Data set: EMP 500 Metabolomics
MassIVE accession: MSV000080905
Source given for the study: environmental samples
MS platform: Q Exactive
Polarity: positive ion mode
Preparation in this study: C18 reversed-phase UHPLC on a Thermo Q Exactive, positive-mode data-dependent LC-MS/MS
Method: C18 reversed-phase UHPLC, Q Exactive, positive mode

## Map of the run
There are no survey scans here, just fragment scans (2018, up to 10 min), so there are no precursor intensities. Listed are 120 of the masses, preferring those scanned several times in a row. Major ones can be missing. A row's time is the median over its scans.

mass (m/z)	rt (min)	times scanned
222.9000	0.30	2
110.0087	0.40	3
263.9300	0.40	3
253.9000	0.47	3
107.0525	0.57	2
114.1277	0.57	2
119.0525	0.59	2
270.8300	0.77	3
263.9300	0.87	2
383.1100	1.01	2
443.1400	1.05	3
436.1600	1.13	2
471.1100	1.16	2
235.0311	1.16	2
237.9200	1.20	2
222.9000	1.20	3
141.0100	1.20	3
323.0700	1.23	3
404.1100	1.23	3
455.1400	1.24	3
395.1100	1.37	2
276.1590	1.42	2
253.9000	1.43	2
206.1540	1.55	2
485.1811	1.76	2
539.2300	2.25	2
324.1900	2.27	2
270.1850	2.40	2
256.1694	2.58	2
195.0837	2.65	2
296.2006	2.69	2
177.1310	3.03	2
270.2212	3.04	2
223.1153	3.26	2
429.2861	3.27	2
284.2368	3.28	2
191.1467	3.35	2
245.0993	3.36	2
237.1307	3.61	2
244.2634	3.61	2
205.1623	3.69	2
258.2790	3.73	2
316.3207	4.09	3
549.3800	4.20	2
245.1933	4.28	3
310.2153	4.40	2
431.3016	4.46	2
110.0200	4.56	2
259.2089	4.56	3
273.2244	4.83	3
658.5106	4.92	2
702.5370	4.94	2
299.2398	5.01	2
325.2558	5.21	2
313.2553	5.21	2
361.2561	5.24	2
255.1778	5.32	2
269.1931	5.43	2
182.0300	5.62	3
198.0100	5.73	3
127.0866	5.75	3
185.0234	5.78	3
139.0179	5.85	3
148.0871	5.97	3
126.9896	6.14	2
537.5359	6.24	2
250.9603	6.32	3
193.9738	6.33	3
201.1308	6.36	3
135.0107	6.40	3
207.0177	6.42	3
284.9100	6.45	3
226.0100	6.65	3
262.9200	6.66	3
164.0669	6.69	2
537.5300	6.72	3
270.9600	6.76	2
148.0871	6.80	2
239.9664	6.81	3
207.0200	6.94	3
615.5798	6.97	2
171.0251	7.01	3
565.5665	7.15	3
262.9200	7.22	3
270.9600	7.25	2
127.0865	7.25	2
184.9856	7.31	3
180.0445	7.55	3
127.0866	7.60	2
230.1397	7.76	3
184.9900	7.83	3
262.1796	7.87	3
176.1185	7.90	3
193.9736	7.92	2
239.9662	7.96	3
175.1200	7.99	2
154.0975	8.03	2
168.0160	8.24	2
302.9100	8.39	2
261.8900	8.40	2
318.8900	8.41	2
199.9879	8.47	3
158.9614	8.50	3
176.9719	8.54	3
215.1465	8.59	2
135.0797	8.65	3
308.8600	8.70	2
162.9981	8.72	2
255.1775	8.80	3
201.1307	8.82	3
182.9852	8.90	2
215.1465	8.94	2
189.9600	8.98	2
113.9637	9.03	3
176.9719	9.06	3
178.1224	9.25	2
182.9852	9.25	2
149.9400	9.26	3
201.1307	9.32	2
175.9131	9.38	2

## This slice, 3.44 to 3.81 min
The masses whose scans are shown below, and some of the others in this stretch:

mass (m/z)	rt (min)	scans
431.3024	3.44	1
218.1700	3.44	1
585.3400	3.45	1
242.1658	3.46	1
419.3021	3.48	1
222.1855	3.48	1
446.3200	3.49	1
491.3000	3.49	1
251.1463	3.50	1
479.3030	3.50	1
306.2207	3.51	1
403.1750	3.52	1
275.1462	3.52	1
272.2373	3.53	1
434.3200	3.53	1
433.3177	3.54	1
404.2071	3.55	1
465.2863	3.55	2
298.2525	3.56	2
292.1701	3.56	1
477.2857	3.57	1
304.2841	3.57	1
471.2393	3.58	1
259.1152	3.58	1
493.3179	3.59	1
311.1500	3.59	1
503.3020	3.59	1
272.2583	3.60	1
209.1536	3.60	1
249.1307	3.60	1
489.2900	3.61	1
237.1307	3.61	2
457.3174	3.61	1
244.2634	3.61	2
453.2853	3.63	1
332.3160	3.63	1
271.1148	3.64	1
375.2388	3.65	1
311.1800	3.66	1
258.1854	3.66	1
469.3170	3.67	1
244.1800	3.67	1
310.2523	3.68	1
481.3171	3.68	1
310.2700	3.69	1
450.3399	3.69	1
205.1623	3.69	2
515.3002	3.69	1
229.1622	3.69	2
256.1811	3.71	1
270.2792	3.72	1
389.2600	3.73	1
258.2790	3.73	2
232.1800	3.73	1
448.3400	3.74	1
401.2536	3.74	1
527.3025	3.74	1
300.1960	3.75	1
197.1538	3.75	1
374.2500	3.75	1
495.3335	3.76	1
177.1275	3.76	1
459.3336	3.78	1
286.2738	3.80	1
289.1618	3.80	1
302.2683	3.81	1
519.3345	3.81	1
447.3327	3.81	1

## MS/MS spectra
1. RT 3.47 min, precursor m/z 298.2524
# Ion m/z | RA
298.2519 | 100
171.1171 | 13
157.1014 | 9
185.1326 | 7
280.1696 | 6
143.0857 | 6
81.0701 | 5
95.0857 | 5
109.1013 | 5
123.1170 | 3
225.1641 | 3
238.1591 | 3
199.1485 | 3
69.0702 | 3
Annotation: Ion formula probably C21H32N+.
Peak formulas, by exact mass:
- 298.2519 C21H32N+ precursor
- 225.1641 C17H21+ loss of C4H11N
- 199.1485 C15H19+ loss of C6H13N
- 185.1326 C14H17+ loss of C7H15N
- 171.1171 C13H15+ loss of C8H17N
- 157.1014 C12H13+ loss of C9H19N
- 143.0857 C11H11+ loss of C10H21N
- 123.1170 C9H15+ loss of C12H17N
- 109.1013 C8H13+ loss of C13H19N
- 95.0857 C7H11+
- 81.0701 C6H9+
- 69.0702 C5H9+

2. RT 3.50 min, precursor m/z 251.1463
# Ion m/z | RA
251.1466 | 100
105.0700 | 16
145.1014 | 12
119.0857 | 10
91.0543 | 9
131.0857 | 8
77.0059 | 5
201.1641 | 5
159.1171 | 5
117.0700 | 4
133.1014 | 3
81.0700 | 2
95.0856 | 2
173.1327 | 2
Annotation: The ion is C15H23OS+.
Peak formulas, by exact mass:
- 251.1466 C15H23OS+ precursor
- 201.1641 C15H21+ loss of H2OS
- 173.1327 C13H17+ loss of C2H6OS
- 159.1171 C12H15+ loss of C3H8OS
- 145.1014 C11H13+ loss of C4H10OS
- 133.1014 C10H13+ loss of C5H10OS
- 131.0857 C10H11+ loss of C5H12OS
- 119.0857 C9H11+ loss of C6H12OS
- 117.0700 C9H9+ loss of C6H14OS
- 105.0700 C8H9+ loss of C7H14OS
- 95.0856 C7H11+ loss of C8H12OS
- 91.0543 C7H7+ loss of C8H16OS
- 81.0700 C6H9+ loss of C9H14OS
- 77.0059 C2H5OS+ loss of C13H18

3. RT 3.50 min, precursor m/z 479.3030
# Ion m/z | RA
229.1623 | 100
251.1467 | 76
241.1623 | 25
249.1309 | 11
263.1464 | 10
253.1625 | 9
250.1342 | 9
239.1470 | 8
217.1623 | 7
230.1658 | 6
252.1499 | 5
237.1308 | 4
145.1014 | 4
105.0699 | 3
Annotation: Candidate ion formulas, none certain: C24H47O7S+ 0.14.

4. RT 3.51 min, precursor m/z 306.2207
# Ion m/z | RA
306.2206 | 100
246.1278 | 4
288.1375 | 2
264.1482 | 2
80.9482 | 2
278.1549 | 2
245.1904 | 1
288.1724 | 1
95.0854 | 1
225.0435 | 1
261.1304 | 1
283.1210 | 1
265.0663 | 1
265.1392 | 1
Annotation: Ion formula probably C22H28N+. This scan alone may not settle the call.

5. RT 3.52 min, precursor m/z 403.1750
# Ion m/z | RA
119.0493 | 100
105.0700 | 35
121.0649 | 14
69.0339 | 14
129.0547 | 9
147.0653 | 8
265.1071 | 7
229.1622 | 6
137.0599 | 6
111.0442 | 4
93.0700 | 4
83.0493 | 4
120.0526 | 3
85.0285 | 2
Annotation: Ion C22H27O7+, likely [M+H]+ of C22H26O7; structure open. Likely class: Benzene and substituted derivatives.
Structure candidates for C22H26O7 [M+H]+, most likely first:
- 0.06 Cc1ccc(C2OC3COC(c4ccc(CO)cc4)OC3C(C(O)CO)O2)cc1 (in silico)
- 0.04 Cc1ccc(C2OCC3OC(c4ccc(CO)cc4)OC(C(O)CO)C3O2)cc1 (in silico)
- 0.04 Cc1ccc(C(=O)OCC(O)C(O)C(O)C2COC(c3ccc(C)cc3)O2)cc1 (in silico)
- 0.86 something else
Peak formulas, by exact mass:
- 265.1071 C14H17O5+ loss of C8H10O2
- 147.0653 C6H11O4+
- 137.0599 C8H9O2+
- 129.0547 C6H9O3+
- 121.0649 C8H9O+
- 119.0493 C8H7O+
- 111.0442 C6H7O2+
- 105.0700 C8H9+
- 93.0700 C7H9+
- 69.0339 C4H5O+

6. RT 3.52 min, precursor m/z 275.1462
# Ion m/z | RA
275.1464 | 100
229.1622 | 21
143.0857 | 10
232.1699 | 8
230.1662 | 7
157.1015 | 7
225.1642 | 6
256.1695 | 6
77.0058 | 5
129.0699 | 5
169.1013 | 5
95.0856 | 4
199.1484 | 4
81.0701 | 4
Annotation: Low-mass fragments fit 169.1013 C13H13+, 157.1015 C12H13+, 143.0857 C11H11+, 129.0699 C10H9+, 95.0856 C7H11+, 81.0701 C6H9+.

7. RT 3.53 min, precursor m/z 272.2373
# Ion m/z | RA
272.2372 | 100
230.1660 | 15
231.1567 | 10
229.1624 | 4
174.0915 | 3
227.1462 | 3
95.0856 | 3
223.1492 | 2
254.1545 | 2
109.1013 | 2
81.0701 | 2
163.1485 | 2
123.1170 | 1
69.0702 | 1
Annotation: Low-mass fragments fit 163.1485 C12H19+, 123.1170 C9H15+, 109.1013 C8H13+, 95.0856 C7H11+, 81.0701 C6H9+, 69.0702 C5H9+.

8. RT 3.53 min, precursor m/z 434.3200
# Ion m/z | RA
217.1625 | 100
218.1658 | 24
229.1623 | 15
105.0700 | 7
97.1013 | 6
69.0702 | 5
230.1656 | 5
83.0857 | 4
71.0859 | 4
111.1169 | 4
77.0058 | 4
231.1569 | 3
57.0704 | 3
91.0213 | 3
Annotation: Ion formula probably C25H44N3OS+.
Peak formulas, by exact mass:
- 229.1623 C13H25OS+
- 217.1625 C12H25OS+
- 105.0700 C8H9+
- 97.1013 C7H13+
- 83.0857 C6H11+
- 69.0702 C5H9+

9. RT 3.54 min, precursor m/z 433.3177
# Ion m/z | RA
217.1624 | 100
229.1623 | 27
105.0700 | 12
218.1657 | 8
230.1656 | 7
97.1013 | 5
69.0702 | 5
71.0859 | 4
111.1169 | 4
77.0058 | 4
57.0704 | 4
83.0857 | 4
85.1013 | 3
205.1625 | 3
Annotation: Possibly a dimer of the ion at 217.1624. Low-mass fragments fit 105.0700 C8H9+, 97.1013 C7H13+.

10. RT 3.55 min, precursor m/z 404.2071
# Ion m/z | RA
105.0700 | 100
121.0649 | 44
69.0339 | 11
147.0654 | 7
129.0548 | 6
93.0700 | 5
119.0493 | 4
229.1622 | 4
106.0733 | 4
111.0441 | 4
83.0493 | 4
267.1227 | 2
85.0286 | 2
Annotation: Ion C22H30NO6+, likely [M+NH4]+ of C22H26O6; structure open.
Structure candidates for C22H26O6 [M+NH4]+, most likely first:
- 0.47 Cc1ccc(C2OC3COC(c4ccc(C)cc4)OC3C(C(O)CO)O2)cc1
- 0.09 Cc1ccc(C2OCC(C(O)C(O)C3COC(c4ccc(C)cc4)O3)O2)cc1
- 0.04 Cc1ccccc1C1OC2COC(c3ccccc3C)OC2C(C(O)CO)O1
- 0.03 Cc1ccc(C2OCC(C3OC(c4ccc(C)cc4)OC3C(O)CO)O2)cc1
- 0.37 something else
Peak formulas, by exact mass:
- 147.0654 C6H11O4+
- 129.0548 C6H9O3+
- 121.0649 C8H9O+
- 105.0700 C8H9+
- 93.0700 C7H9+
- 69.0339 C4H5O+

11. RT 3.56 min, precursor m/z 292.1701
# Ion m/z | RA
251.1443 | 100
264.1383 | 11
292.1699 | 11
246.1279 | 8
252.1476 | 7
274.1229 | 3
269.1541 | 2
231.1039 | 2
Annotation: Likely calcium adduct ion: CaC14H26N3O+.

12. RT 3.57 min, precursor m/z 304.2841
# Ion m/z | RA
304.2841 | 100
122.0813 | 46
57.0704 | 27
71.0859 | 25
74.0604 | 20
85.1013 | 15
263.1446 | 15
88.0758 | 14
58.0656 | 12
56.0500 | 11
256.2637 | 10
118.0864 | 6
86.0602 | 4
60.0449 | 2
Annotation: Ion C17H38NO3+, likely [M+H]+ of C17H37NO3; structure open. Likely class: Organonitrogen compounds.
Structure candidates for C17H37NO3 [M+H]+, most likely first:
- 0.49 N,N-bis(2-hydroxyethyl)tridecan-1-amine oxide, CCCCCCCCCCCCC[N+]([O-])(CCO)CCO
- 0.51 something else
Peak formulas, by exact mass:
- 304.2841 C17H38NO3+ precursor
- 256.2637 C16H34NO+ loss of CH4O2
- 122.0813 C4H12NO3+ loss of C13H26
- 118.0864 C5H12NO2+ loss of C12H26O
- 88.0758 C4H10NO+
- 86.0602 C4H8NO+
- 85.1013 C6H13+
- 74.0604 C3H8NO+
- 71.0859 C5H11+
- 60.0449 C2H6NO+
- 58.0656 C3H8N+
- 57.0704 C4H9+
- 56.0500 C3H6N+

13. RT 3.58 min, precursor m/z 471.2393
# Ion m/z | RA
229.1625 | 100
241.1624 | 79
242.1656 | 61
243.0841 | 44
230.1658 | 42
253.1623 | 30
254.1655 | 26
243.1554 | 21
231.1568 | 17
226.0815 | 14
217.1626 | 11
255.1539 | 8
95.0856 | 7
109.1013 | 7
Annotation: Low-mass fragments fit 109.1013 C8H13+, 95.0856 C7H11+.

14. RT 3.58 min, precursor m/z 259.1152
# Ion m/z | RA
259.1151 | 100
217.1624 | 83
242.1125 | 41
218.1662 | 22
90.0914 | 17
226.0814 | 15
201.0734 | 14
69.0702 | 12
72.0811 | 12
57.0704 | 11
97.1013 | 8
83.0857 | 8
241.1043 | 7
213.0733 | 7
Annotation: The ion is C10H20NaO6+. This ion alone may not settle the call.

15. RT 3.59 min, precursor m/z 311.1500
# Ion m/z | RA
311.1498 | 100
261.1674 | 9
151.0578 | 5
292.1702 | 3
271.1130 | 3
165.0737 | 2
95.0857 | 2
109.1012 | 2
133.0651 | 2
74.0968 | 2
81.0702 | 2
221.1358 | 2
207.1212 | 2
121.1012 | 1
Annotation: Low-mass fragments fit 121.1012 C9H13+, 109.1012 C8H13+, 95.0857 C7H11+, 81.0702 C6H9+, 74.0968 C4H12N+.

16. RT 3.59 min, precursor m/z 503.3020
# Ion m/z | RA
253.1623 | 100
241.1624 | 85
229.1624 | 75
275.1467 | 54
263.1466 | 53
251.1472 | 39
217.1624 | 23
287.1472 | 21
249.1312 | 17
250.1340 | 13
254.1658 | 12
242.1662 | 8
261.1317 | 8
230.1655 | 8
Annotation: Not annotated.

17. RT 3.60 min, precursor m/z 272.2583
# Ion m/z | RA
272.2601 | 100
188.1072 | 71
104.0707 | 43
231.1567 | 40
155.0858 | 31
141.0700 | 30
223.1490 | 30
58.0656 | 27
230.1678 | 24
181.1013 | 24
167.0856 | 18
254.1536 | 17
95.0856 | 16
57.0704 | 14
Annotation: Ion formula probably C16H34NO2+.

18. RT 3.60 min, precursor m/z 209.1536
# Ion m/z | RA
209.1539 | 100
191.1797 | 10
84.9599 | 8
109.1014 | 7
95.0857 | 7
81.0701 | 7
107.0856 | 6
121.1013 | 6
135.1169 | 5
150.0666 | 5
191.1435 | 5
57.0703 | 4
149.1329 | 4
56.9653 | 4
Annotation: The ion is C13H21O2+.
Peak formulas, by exact mass:
- 209.1539 C13H21O2+ precursor
- 191.1435 C13H19O+ loss of H2O
- 149.1329 C11H17+ loss of C2H4O2
- 135.1169 C10H15+ loss of C3H6O2
- 121.1013 C9H13+ loss of C4H8O2
- 109.1014 C8H13+ loss of C5H8O2
- 107.0856 C8H11+ loss of C5H10O2
- 95.0857 C7H11+ loss of C6H10O2
- 81.0701 C6H9+ loss of C7H12O2
- 57.0703 C4H9+ loss of C9H12O2

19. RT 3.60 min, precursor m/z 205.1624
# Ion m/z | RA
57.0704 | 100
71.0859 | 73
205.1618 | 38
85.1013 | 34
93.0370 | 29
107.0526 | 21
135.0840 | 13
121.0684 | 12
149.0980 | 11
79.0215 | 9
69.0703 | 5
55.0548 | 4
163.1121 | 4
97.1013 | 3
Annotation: Ion C11H25OS+, likely [M+H]+ of C11H24OS; structure open.
Peak formulas, by exact mass:
- 205.1618 C11H25OS+ precursor
- 135.0840 C6H15OS+ loss of C5H10
- 121.0684 C5H13OS+ loss of C6H12
- 107.0526 C4H11OS+ loss of C7H14
- 93.0370 C3H9OS+ loss of C8H16
- 85.1013 C6H13+ loss of C5H12OS
- 79.0215 C2H7OS+ loss of C9H18
- 71.0859 C5H11+ loss of C6H14OS
- 69.0703 C5H9+
- 57.0704 C4H9+ loss of C7H16OS
- 55.0548 C4H7+

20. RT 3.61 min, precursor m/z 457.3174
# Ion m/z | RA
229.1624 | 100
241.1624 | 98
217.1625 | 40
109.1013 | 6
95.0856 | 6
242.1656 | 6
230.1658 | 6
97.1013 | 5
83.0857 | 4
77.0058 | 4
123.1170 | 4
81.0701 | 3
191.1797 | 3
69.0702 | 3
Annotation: Ion formula probably C26H49O2S2+. This ion alone may not settle the call.
Peak formulas, by exact mass:
- 241.1624 C14H25OS+
- 229.1624 C13H25OS+
- 217.1625 C12H25OS+
- 109.1013 C8H13+
- 97.1013 C7H13+
- 95.0856 C7H11+
- 83.0857 C6H11+
- 77.0058 C2H5OS+

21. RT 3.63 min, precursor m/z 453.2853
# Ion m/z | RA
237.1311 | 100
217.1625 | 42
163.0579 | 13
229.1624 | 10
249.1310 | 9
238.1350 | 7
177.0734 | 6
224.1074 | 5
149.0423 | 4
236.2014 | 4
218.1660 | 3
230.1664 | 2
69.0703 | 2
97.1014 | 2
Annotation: Ion formula probably C25H41O7+. This scan alone may not settle the call.

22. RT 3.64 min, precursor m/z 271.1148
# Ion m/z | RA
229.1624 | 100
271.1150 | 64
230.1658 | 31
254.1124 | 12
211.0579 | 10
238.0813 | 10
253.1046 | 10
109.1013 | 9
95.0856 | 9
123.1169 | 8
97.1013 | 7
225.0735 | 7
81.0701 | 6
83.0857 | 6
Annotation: Low-mass fragments fit 109.1013 C8H13+, 97.1013 C7H13+, 95.0856 C7H11+, 83.0857 C6H11+, 81.0701 C6H9+.

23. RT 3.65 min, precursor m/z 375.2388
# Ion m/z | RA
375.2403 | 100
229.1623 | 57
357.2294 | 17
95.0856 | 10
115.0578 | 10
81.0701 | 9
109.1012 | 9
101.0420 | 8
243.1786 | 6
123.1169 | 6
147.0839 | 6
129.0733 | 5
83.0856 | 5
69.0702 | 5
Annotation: Candidate ion formulas, none certain: C20H39O2S2+ 0.37. Mass differences fit H2O to 357.2294. Low-mass fragments fit 123.1169 C9H15+, 109.1012 C8H13+, 95.0856 C7H11+, 83.0856 C6H11+, 81.0701 C6H9+, 69.0702 C5H9+.

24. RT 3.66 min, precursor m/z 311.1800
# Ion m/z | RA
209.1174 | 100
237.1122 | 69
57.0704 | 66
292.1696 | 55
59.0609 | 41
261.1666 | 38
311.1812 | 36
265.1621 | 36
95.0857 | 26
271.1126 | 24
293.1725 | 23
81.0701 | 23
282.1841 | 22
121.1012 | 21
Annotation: Low-mass fragments fit 121.1012 C9H13+, 95.0857 C7H11+, 81.0701 C6H9+, 59.0609 C2H7N2+, 57.0704 C4H9+.

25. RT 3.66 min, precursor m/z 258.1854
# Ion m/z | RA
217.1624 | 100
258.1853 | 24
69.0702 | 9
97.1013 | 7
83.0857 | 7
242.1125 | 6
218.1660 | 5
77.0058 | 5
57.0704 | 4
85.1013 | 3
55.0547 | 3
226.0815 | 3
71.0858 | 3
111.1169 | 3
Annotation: Ion formula probably C17H24NO+. Much of the strong signal is not assigned to this ion.

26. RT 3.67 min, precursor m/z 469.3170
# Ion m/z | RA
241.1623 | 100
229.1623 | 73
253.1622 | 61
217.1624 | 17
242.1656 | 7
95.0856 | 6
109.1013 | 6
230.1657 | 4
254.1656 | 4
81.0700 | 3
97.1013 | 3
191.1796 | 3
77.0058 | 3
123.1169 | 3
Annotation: Low-mass fragments fit 109.1013 C8H13+, 95.0856 C7H11+.

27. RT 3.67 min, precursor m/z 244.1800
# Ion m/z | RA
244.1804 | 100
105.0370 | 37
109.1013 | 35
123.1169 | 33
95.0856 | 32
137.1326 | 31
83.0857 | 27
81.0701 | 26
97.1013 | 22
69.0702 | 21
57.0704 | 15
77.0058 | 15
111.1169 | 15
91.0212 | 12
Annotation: Low-mass fragments fit 137.1326 C10H17+, 123.1169 C9H15+, 111.1169 C8H15+, 109.1013 C8H13+, 97.1013 C7H13+, 95.0856 C7H11+, 83.0857 C6H11+, 81.0701 C6H9+, 69.0702 C5H9+, 57.0704 C4H9+.

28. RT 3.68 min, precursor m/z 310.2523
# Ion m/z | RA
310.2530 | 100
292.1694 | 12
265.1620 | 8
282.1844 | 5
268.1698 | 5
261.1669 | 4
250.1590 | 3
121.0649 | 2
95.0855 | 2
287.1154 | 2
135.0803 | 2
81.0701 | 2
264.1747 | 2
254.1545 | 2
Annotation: Ion formula probably C22H32N+. This scan alone may not settle the call.

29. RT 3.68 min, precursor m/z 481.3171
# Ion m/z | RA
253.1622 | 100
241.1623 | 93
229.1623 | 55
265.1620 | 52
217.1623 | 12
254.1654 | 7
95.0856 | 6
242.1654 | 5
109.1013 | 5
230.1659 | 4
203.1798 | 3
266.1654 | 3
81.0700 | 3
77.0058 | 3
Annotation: Possibly a dimer of the ion at 241.1623. Low-mass fragments fit 109.1013 C8H13+, 95.0856 C7H11+.

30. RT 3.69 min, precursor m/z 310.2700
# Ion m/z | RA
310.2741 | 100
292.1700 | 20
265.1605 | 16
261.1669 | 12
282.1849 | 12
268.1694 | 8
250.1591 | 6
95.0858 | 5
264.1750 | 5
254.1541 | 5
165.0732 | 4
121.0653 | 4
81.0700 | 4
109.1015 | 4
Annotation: Low-mass fragments fit 109.1015 C8H13+, 95.0858 C7H11+, 81.0700 C6H9+.

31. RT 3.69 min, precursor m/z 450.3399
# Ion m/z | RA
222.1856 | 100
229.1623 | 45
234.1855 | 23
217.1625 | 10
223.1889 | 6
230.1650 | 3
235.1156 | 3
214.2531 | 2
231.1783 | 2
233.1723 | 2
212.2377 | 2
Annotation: Candidate ion formulas, none certain: C27H48NO2S+ 0.75. Top candidate: [M+H]+ of C27H47NO2S. Under C27H48NO2S+: fragment formulas: 234.1855 C15H24NO+, 229.1623 C13H25OS+, 222.1856 C14H24NO+, 217.1625 C12H25OS+.

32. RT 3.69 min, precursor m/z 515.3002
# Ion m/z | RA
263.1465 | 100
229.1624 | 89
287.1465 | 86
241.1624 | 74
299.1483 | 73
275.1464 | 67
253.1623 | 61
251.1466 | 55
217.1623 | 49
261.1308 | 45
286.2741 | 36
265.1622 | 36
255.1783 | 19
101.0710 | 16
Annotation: The ion is C30H43O7+. This scan alone may not settle the call.

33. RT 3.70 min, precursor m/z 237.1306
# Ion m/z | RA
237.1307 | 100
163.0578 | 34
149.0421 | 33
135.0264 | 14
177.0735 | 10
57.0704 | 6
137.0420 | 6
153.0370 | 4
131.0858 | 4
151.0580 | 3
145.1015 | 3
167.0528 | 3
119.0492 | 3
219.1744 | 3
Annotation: Ion C14H21OS+, likely [M+H]+ of C14H20OS; structure open.
Peak formulas, by exact mass:
- 237.1307 C14H21OS+ precursor
- 177.0735 C11H13S+ loss of C3H8O
- 167.0528 C9H11OS+ loss of C5H10
- 163.0578 C10H11S+ loss of C4H10O
- 153.0370 C8H9OS+ loss of C6H12
- 151.0580 C9H11S+ loss of C5H10O
- 149.0421 C9H9S+ loss of C5H12O
- 145.1015 C11H13+ loss of C3H8OS
- 137.0420 C8H9S+ loss of C6H12O
- 135.0264 C8H7S+ loss of C6H14O
- 131.0858 C10H11+ loss of C4H10OS
- 119.0492 C8H7O+ loss of C6H14S
- 57.0704 C4H9+ loss of C10H12OS

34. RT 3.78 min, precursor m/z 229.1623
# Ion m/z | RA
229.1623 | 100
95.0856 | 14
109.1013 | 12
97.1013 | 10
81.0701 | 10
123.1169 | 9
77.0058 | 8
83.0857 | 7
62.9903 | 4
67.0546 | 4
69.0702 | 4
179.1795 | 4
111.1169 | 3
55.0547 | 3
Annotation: Ion C13H25OS+, likely [M+H]+ of C13H24OS; structure open.
Peak formulas, by exact mass:
- 229.1623 C13H25OS+ precursor
- 179.1795 C13H23+ loss of H2OS
- 123.1169 C9H15+ loss of C4H10OS
- 111.1169 C8H15+ loss of C5H10OS
- 109.1013 C8H13+ loss of C5H12OS
- 97.1013 C7H13+ loss of C6H12OS
- 95.0856 C7H11+ loss of C6H14OS
- 83.0857 C6H11+ loss of C7H14OS
- 81.0701 C6H9+ loss of C7H16OS
- 77.0058 C2H5OS+ loss of C11H20
- 69.0702 C5H9+ loss of C8H16OS
- 67.0546 C5H7+ loss of C8H18OS
- 62.9903 CH3OS+ loss of C12H22
- 55.0547 C4H7+ loss of C9H18OS

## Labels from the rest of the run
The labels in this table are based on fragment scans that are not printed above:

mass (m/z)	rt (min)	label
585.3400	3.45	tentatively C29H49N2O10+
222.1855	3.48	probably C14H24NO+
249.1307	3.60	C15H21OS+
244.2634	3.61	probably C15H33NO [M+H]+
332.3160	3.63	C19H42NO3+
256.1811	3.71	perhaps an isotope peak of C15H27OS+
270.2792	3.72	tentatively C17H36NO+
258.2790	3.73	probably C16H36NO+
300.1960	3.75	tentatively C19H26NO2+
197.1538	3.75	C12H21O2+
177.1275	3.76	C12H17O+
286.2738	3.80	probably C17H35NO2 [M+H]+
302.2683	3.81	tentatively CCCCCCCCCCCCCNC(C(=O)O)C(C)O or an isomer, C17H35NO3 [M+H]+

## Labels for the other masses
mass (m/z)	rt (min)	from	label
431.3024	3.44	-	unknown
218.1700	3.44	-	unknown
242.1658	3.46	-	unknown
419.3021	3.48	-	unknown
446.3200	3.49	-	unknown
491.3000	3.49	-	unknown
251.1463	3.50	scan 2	C15H23OS+
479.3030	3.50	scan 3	unknown
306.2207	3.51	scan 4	tentatively C22H28N+
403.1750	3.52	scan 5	probably C22H26O7 [M+H]+
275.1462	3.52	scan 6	unknown
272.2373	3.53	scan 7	unknown
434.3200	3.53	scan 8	tentatively C25H44N3OS+
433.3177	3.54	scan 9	unknown
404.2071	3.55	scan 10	probably C22H26O6 [M+NH4]+
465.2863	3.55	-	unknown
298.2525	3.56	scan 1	tentatively C21H32N+
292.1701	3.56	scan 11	probably a calcium adduct ion
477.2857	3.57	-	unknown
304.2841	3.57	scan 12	probably C17H37NO3 [M+H]+
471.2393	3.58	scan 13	unknown
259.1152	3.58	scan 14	probably C10H20NaO6+
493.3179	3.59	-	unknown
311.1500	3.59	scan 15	unknown
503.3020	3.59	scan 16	unknown
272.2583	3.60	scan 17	tentatively C16H34NO2+
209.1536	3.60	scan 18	C13H21O2+
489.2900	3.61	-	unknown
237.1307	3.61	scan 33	probably C14H20OS [M+H]+
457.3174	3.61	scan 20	tentatively C26H49O2S2+
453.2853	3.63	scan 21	tentatively C25H41O7+
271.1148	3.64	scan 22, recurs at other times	unknown (perhaps background, or a peak's tail)
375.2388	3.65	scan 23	unknown
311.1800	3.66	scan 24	unknown
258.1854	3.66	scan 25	tentatively C17H24NO+ (the spectrum may be mixed)
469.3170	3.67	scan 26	unknown
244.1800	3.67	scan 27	unknown
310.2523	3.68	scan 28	tentatively C22H32N+
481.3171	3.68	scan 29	unknown
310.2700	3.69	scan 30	unknown
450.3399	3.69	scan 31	unknown
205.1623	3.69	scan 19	probably C11H24OS [M+H]+
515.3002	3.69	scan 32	probably C30H43O7+
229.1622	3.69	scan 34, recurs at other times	probably C13H24OS [M+H]+ (perhaps background, or a peak's tail)
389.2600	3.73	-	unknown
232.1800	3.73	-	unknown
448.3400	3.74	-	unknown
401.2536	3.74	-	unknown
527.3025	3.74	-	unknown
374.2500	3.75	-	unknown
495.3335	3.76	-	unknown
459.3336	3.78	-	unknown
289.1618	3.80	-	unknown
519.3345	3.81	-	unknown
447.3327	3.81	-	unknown